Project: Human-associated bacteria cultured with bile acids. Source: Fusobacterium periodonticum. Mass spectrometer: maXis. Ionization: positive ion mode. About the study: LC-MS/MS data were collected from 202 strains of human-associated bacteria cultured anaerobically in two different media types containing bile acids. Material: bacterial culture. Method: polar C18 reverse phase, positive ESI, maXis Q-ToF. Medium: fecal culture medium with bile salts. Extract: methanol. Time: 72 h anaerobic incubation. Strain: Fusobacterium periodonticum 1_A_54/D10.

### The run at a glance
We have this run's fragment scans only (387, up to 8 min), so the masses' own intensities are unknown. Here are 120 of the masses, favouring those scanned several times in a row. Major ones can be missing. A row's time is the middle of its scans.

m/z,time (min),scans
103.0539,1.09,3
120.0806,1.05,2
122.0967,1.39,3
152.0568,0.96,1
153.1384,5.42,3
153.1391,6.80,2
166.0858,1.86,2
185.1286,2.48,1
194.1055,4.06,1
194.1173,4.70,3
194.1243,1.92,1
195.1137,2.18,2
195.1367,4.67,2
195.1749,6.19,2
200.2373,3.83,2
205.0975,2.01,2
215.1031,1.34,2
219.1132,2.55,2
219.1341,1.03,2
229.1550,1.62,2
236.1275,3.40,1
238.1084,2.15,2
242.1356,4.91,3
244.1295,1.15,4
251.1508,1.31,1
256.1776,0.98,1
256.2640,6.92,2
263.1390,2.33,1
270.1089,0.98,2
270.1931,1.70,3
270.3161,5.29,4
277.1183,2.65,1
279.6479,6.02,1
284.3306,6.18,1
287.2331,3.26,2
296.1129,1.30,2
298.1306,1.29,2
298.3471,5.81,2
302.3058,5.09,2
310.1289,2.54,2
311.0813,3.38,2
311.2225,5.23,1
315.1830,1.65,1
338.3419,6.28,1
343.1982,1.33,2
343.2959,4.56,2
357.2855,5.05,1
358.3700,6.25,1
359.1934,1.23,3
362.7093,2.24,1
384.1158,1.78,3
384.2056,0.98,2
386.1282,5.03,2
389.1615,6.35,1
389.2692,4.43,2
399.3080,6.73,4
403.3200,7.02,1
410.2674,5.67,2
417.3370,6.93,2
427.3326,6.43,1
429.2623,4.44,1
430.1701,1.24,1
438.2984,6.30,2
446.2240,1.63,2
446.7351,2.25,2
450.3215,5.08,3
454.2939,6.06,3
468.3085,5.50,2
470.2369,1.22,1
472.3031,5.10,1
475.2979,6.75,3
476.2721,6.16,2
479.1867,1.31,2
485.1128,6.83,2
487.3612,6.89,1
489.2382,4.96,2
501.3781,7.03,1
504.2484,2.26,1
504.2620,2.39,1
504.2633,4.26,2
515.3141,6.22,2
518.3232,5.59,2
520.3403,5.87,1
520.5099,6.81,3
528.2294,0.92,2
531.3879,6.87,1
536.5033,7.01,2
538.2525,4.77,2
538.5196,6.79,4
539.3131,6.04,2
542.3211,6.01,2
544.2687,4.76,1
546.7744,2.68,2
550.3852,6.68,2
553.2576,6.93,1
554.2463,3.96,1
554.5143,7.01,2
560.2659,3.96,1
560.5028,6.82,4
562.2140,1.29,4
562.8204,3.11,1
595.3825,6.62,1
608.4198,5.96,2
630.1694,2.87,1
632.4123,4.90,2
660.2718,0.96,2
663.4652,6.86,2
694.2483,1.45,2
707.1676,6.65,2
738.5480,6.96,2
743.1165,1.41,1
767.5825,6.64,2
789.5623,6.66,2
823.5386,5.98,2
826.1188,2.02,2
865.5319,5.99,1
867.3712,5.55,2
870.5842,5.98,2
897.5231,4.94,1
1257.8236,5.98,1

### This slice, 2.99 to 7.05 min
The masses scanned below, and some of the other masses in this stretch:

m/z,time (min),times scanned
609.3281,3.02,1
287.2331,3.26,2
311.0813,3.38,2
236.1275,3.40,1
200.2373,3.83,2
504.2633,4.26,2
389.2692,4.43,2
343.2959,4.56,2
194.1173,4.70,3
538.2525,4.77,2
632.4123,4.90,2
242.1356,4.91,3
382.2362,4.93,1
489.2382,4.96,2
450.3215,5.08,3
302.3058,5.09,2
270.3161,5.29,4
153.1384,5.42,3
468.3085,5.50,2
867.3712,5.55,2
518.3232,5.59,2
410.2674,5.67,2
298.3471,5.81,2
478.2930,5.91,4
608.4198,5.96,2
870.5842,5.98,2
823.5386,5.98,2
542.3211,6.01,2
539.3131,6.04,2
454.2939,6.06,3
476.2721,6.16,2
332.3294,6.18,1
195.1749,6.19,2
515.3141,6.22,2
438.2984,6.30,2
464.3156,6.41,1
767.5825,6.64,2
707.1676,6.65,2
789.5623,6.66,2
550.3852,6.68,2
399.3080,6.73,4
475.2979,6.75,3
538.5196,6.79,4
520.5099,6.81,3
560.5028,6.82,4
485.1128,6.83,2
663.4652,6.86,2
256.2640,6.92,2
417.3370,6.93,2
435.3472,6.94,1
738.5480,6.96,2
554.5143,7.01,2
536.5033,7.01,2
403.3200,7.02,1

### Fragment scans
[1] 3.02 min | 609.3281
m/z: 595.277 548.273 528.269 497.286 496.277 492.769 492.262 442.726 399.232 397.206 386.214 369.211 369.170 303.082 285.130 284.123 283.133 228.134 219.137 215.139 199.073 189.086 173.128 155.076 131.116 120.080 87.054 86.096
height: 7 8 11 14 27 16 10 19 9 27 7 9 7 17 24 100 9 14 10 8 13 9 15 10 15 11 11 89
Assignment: Low-mass fragments fit 87.054 C3H7N2O+, 86.096 C5H12N+. No confident formula. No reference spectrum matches.

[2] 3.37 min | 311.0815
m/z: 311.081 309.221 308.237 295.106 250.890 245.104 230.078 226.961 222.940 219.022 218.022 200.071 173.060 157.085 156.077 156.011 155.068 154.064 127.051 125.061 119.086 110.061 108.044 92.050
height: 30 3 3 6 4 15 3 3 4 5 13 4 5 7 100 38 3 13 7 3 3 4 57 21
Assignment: Level 3: C12H14N4O4S | [M+H]+ | Sulfadimethoxine or isomer | COc1cc(NS(=O)(=O)c2ccc(N)cc2)nc(OC)n1 Ambiguous: Sulfadoxine (COc1ncnc(NS(=O)(=O)c2ccc(N)cc2)c1OC) fits too. Compound class: Benzene and substituted derivatives.
Assigned peaks:
  92.050 C6H6N+
  108.044 C6H6NO+
  110.061 C6H8NO+
  156.011 C6H6NO2S+
  156.077 C6H10N3O2+
  218.022 C6H8N3O4S+
  245.104 C12H13N4O2+
  311.081 precursor

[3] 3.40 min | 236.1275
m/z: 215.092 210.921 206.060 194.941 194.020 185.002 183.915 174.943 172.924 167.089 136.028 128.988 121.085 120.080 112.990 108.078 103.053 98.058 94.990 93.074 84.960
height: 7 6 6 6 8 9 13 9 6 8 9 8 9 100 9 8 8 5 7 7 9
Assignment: Ion C13H18NO3+, likely [M+H]+ of C13H17NO3; structure open. Estimated probability 0.86.
Chance of each structure for C13H17NO3 [M+H]+:
  Phe-C4:0, CCCC(=O)NC(Cc1ccccc1)C(=O)O: 0.10
  2-(2-methylpropanoylamino)-3-phenylpropanoic acid, CC(C)C(=O)NC(Cc1ccccc1)C(=O)O: 0.05
  other: 0.85
Assigned peaks:
  103.053 C8H7+
  120.080 C8H10N+

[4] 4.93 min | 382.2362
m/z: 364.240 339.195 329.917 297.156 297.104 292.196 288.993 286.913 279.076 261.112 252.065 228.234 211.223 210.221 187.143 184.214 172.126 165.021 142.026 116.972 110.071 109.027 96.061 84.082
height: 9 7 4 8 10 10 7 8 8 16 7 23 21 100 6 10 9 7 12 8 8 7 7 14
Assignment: Tentative composition C17H37NO6P+. Estimated probability 0.56.
Assigned peaks:
  142.026 C2H9NO4P+
  210.221 C14H28N+

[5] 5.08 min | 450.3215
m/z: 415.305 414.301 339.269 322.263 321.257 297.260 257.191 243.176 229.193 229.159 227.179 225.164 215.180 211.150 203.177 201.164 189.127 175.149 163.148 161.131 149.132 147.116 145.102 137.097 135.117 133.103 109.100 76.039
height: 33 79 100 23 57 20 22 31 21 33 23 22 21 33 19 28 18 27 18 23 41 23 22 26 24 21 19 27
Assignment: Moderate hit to glycodeoxycholic acid, CC(CCC(=O)NCC(=O)O)C1CCC2C3CCC4CC(O)CCC4(C)C3CC(O)C12C; C26H43NO5 as [M+H]+. The formula is firmer than the structure. Class: Lipids and lipid-like molecules / Steroids and steroid derivatives.
Assigned peaks:
  135.117 C10H15+
  145.102 C11H13+
  147.116 C11H15+
  149.132 C11H17+
  175.149 C13H19+
  201.164 C15H21+
  225.164 C17H21+
  227.179 C17H23+
  229.159 C16H21O+
  257.191 C18H25O+
  321.257 C24H33+
  339.269 C24H35O+
  414.301 C26H40NO3+

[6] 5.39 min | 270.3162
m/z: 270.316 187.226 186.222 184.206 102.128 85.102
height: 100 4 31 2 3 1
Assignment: Ion formula C18H40N+; adduct and structure open. Estimated probability 1.00. Class: Organonitrogen compounds.
Assigned peaks:
  85.102 C6H13+
  102.128 C6H16N+
  184.206 C12H26N+
  186.222 C12H28N+
  270.316 precursor

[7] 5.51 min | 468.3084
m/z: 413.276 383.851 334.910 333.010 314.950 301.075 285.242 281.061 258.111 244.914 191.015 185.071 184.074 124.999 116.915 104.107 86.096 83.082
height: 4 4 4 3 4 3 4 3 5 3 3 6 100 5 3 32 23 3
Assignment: LPC 14:0, C22H46NO7P, [M+H]+; lysophosphatidylcholine by its class-specific fragments.
Assigned peaks:
  86.096 C5H12N+
  104.107 C5H14NO+
  124.999 C2H6O4P+
  184.074 C5H15NO4P+
  258.111 C8H21NO6P+
  285.242 C17H33O3+

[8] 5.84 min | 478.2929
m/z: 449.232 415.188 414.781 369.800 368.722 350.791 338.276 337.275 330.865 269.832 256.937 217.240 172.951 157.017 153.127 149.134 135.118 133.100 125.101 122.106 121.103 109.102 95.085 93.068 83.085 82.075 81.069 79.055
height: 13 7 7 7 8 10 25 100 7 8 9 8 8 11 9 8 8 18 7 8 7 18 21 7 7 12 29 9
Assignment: lysophosphatidylethanolamine; LPE 18:2; C23H44NO7P; [M+H]+. The chain is known only by its carbons and double bonds.
Assigned peaks:
  81.069 C6H9+
  83.085 C6H11+
  95.085 C7H11+
  109.102 C8H13+
  153.127 C10H17O+
  337.275 C21H37O3+

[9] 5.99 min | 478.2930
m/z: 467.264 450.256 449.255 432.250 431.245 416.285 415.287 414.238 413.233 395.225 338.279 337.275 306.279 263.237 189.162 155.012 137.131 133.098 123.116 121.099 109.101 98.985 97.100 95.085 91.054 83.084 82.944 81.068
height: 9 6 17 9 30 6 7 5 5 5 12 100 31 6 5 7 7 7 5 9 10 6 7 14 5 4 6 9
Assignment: Lipid: LPE 18:2 (C23H44NO7P, [M+H]+). The chain is known only by its carbons and double bonds.
Assigned peaks:
  91.054 C7H7+
  95.085 C7H11+
  98.985 H4O4P+
  109.101 C8H13+
  263.237 C18H31O+
  306.279 C20H36NO+
  337.275 C21H37O3+
  414.238 C21H37NO5P+

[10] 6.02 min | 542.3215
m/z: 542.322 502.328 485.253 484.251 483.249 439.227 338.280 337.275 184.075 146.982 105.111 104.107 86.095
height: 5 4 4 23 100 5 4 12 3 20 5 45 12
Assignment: Ion C26H50NNaO7P+, likely [M+Na]+ of C26H50NO7P; structure open. Estimated probability 0.99. Class: Glycerophospholipids.
Assigned peaks:
  104.107 C5H14NO+
  146.982 C2H5NaO4P+
  337.275 C21H37O3+
  483.249 C23H41NaO7P+
  542.322 precursor

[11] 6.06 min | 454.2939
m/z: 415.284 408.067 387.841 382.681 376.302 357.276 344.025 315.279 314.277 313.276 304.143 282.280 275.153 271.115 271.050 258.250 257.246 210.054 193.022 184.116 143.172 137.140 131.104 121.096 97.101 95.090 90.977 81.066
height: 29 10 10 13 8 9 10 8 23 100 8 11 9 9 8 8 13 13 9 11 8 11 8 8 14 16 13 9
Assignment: LPE 16:0, C21H44NO7P, [M+H]+; lysophosphatidylethanolamine by its class-specific fragments.
Assigned peaks:
  97.101 C7H13+
  257.246 C16H33O2+
  415.284 C19H44O7P+

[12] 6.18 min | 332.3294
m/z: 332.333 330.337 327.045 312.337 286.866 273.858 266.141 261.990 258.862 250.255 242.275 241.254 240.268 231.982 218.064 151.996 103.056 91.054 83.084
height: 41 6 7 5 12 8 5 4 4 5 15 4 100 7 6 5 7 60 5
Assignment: Tentatively Benzyl-dimethyl-tetradecylammonium, CCCCCCCCCCCCCC[N+](C)(C)Cc1ccccc1 or a related isomer (C23H42N, [M]+). Estimated probability 0.51. Class: Benzene and substituted derivatives. A better scan would help confirm this.
Assigned peaks:
  83.084 C6H11+
  91.054 C7H7+
  240.268 C16H34N+
  332.333 precursor

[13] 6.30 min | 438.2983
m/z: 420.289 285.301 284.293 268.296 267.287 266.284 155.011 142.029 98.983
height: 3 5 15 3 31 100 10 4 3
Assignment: Ion C21H45NO6P+, likely [M+H]+ of C21H44NO6P; structure open. Estimated probability 0.96. Class: Glycerophospholipids.
Assigned peaks:
  155.011 C3H8O5P+
  266.284 C18H36N+

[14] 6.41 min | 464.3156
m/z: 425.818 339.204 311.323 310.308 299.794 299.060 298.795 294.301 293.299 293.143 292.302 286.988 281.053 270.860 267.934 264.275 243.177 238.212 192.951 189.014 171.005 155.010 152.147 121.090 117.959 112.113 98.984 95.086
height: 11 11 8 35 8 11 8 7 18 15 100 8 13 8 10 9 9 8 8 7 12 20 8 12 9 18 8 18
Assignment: Low-mass fragments fit 112.113 C7H14N+, 95.086 C7H11+. No confident formula. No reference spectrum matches.

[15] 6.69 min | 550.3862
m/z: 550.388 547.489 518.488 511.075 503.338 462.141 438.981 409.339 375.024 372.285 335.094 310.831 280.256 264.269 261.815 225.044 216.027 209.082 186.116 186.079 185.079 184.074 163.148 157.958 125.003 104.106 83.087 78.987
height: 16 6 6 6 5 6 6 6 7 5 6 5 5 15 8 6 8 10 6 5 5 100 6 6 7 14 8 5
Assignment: [M+H]+ of LPC 20:1, C28H56NO7P (rule-based lipid annotation).
Assigned peaks:
  104.106 C5H14NO+
  163.148 C12H19+
  216.027 C4H11NO7P+
  264.269 C18H34N+
  550.388 precursor

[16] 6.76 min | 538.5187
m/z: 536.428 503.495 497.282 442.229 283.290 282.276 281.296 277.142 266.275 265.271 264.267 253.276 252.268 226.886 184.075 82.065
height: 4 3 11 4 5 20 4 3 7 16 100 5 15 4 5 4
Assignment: Cer 18:1;O2/16:0, C34H67NO3, [M+H]+; ceramide by its class-specific fragments.
Assigned peaks:
  252.268 C17H34N+
  264.267 C18H34N+

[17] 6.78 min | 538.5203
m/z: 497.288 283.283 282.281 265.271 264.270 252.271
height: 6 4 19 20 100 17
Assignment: Lipid: Cer 18:1;O2/16:0 (C34H67NO3, [M+H]+). Double-bond positions are not determined.

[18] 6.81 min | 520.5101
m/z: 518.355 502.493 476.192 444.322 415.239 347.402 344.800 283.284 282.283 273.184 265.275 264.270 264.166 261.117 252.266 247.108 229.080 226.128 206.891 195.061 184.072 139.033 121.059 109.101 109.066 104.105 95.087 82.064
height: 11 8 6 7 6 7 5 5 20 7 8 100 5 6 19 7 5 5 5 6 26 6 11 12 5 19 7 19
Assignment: Fragments are those of a ceramide. Mass fits Cer 18:1;O2/16:0, C34H67NO3, as [M+H-H2O]+. Double-bond positions are not determined.
Assigned peaks:
  109.101 C8H13+

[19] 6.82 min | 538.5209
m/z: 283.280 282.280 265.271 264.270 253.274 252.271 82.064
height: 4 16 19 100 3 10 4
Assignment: Lipid: Cer 18:1;O2/16:0 (C34H67NO3, [M+H]+). Double-bond positions are not determined.
Assigned peaks:
  264.270 C18H34N+

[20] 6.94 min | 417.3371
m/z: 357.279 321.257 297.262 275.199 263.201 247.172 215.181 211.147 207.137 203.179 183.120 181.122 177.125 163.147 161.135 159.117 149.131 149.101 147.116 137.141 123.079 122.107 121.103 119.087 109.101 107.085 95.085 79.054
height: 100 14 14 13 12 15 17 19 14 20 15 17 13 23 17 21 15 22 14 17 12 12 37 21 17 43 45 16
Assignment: Ion formula C27H45O3+; adduct and structure open. Estimated probability 0.99. Class: Steroids and steroid derivatives.
Chance of each structure for C27H44O3 [M+H]+:
  Calcitriol, C=C1C(=CC=C2CCCC3(C)C2CCC3C(C)CCCC(C)(C)O)CC(O)CC1O: 0.35
  Secalciferol, C=C1CCC(O)CC1=CC=C1CCCC2(C)C1CCC2C(C)CCC(O)C(C)(C)O: 0.16
  3-hydroxy-5-cholestenoic acid, CC(CCCC(C)C1CCC2C3CC=C4CC(O)CCC4(C)C3CCC12C)C(=O)O: 0.03
  CC(C)OC(=O)CCC(C)C1CCC2C3CCC4CC(=O)CCC4(C)C3CCC12C: 0.03
  other: 0.43
Assigned peaks:
  79.054 C6H7+
  95.085 C7H11+
  107.085 C8H11+
  109.101 C8H13+
  147.116 C11H15+
  159.117 C12H15+
  163.147 C12H19+
  181.122 C11H17O2+
  203.179 C15H23+
  207.137 C13H19O2+
  211.147 C16H19+
  263.201 C17H27O2+
  275.199 C18H27O2+
  321.257 C24H33+
  357.279 C24H37O2+

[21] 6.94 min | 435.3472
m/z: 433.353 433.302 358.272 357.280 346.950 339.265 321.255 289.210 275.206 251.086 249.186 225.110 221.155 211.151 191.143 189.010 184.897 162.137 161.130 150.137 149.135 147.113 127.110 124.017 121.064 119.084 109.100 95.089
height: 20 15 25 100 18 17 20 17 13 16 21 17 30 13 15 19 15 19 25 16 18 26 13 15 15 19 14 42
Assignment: Tentative composition C27H47O4+. Much of the strong signal is not assigned to this ion.

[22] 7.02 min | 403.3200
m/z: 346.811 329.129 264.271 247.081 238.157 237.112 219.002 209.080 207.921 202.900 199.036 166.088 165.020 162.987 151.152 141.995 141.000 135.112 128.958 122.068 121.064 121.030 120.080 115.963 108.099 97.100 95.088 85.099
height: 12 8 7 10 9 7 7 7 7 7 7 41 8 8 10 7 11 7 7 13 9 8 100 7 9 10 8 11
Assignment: Low-mass fragments fit 120.080 C8H10N+, 97.100 C7H13+. No confident formula. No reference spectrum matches.

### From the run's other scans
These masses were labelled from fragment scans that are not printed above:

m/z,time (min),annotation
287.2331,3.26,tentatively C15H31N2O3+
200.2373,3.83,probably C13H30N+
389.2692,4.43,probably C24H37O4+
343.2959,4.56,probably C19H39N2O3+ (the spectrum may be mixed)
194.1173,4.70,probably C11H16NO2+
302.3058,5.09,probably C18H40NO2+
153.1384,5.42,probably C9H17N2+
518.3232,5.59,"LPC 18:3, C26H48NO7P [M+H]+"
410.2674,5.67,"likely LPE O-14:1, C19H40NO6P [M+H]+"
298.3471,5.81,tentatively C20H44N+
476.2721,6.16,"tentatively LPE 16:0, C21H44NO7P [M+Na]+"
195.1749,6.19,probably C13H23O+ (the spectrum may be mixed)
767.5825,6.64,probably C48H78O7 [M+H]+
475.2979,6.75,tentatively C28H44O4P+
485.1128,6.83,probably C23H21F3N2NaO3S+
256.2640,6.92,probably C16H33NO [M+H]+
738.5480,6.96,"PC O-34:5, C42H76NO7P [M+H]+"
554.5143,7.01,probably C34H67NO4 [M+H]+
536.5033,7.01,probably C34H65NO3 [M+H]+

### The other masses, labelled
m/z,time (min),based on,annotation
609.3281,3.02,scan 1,unassigned
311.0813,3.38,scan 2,"tentatively Sulfadimethoxine or an isomer, C12H14N4O4S [M+H]+, often an added standard"
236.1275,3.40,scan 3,probably C13H17NO3 [M+H]+
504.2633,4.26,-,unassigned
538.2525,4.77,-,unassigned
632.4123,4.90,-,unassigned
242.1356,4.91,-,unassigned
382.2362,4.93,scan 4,tentatively C17H37NO6P+
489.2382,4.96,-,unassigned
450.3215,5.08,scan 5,"tentatively glycodeoxycholic acid or an isomer, C26H43NO5 [M+H]+"
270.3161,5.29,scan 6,C18H40N+
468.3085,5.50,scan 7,"LPC 14:0, C22H46NO7P [M+H]+"
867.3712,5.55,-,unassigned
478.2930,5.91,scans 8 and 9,"LPE 18:2, C23H44NO7P [M+H]+"
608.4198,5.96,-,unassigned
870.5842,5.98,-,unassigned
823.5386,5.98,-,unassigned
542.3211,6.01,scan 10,probably C26H50NO7P [M+Na]+
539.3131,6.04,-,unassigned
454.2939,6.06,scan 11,"LPE 16:0, C21H44NO7P [M+H]+"
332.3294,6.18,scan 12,"tentatively Benzyl-dimethyl-tetradecylammonium or an isomer, C23H42N [M]+, usually a lab contaminant"
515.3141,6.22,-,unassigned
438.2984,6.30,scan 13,probably C21H44NO6P [M+H]+
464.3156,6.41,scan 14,unassigned
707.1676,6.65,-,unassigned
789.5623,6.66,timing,probably [M+Na]+ of the molecule that gives 767.5825 (C48H78O7)
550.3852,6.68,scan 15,"LPC 20:1, C28H56NO7P [M+H]+"
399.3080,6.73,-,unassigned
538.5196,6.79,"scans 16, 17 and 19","Cer 18:1;O2/16:0, C34H67NO3 [M+H]+"
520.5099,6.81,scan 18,"Cer 18:1;O2/16:0, C34H67NO3 [M+H-H2O]+"
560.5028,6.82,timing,probably [M+Na]+ of the molecule that gives 538.5196 (Cer 18:1;O2/16:0)
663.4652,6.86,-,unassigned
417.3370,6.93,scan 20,C27H45O3+
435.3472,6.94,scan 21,tentatively C27H47O4+ (the spectrum may be mixed)
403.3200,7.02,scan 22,unassigned

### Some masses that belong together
- At 6.64 min, 2 masses probably come from one molecule, C48H78O7: 767.5825 [M+H]+ and 789.5623 [M+Na]+.
- At 6.79 min, 2 masses probably come from one molecule, Cer 18:1;O2/16:0 (C34H67NO3): 538.5196 [M+H]+ and 560.5028 [M+Na]+.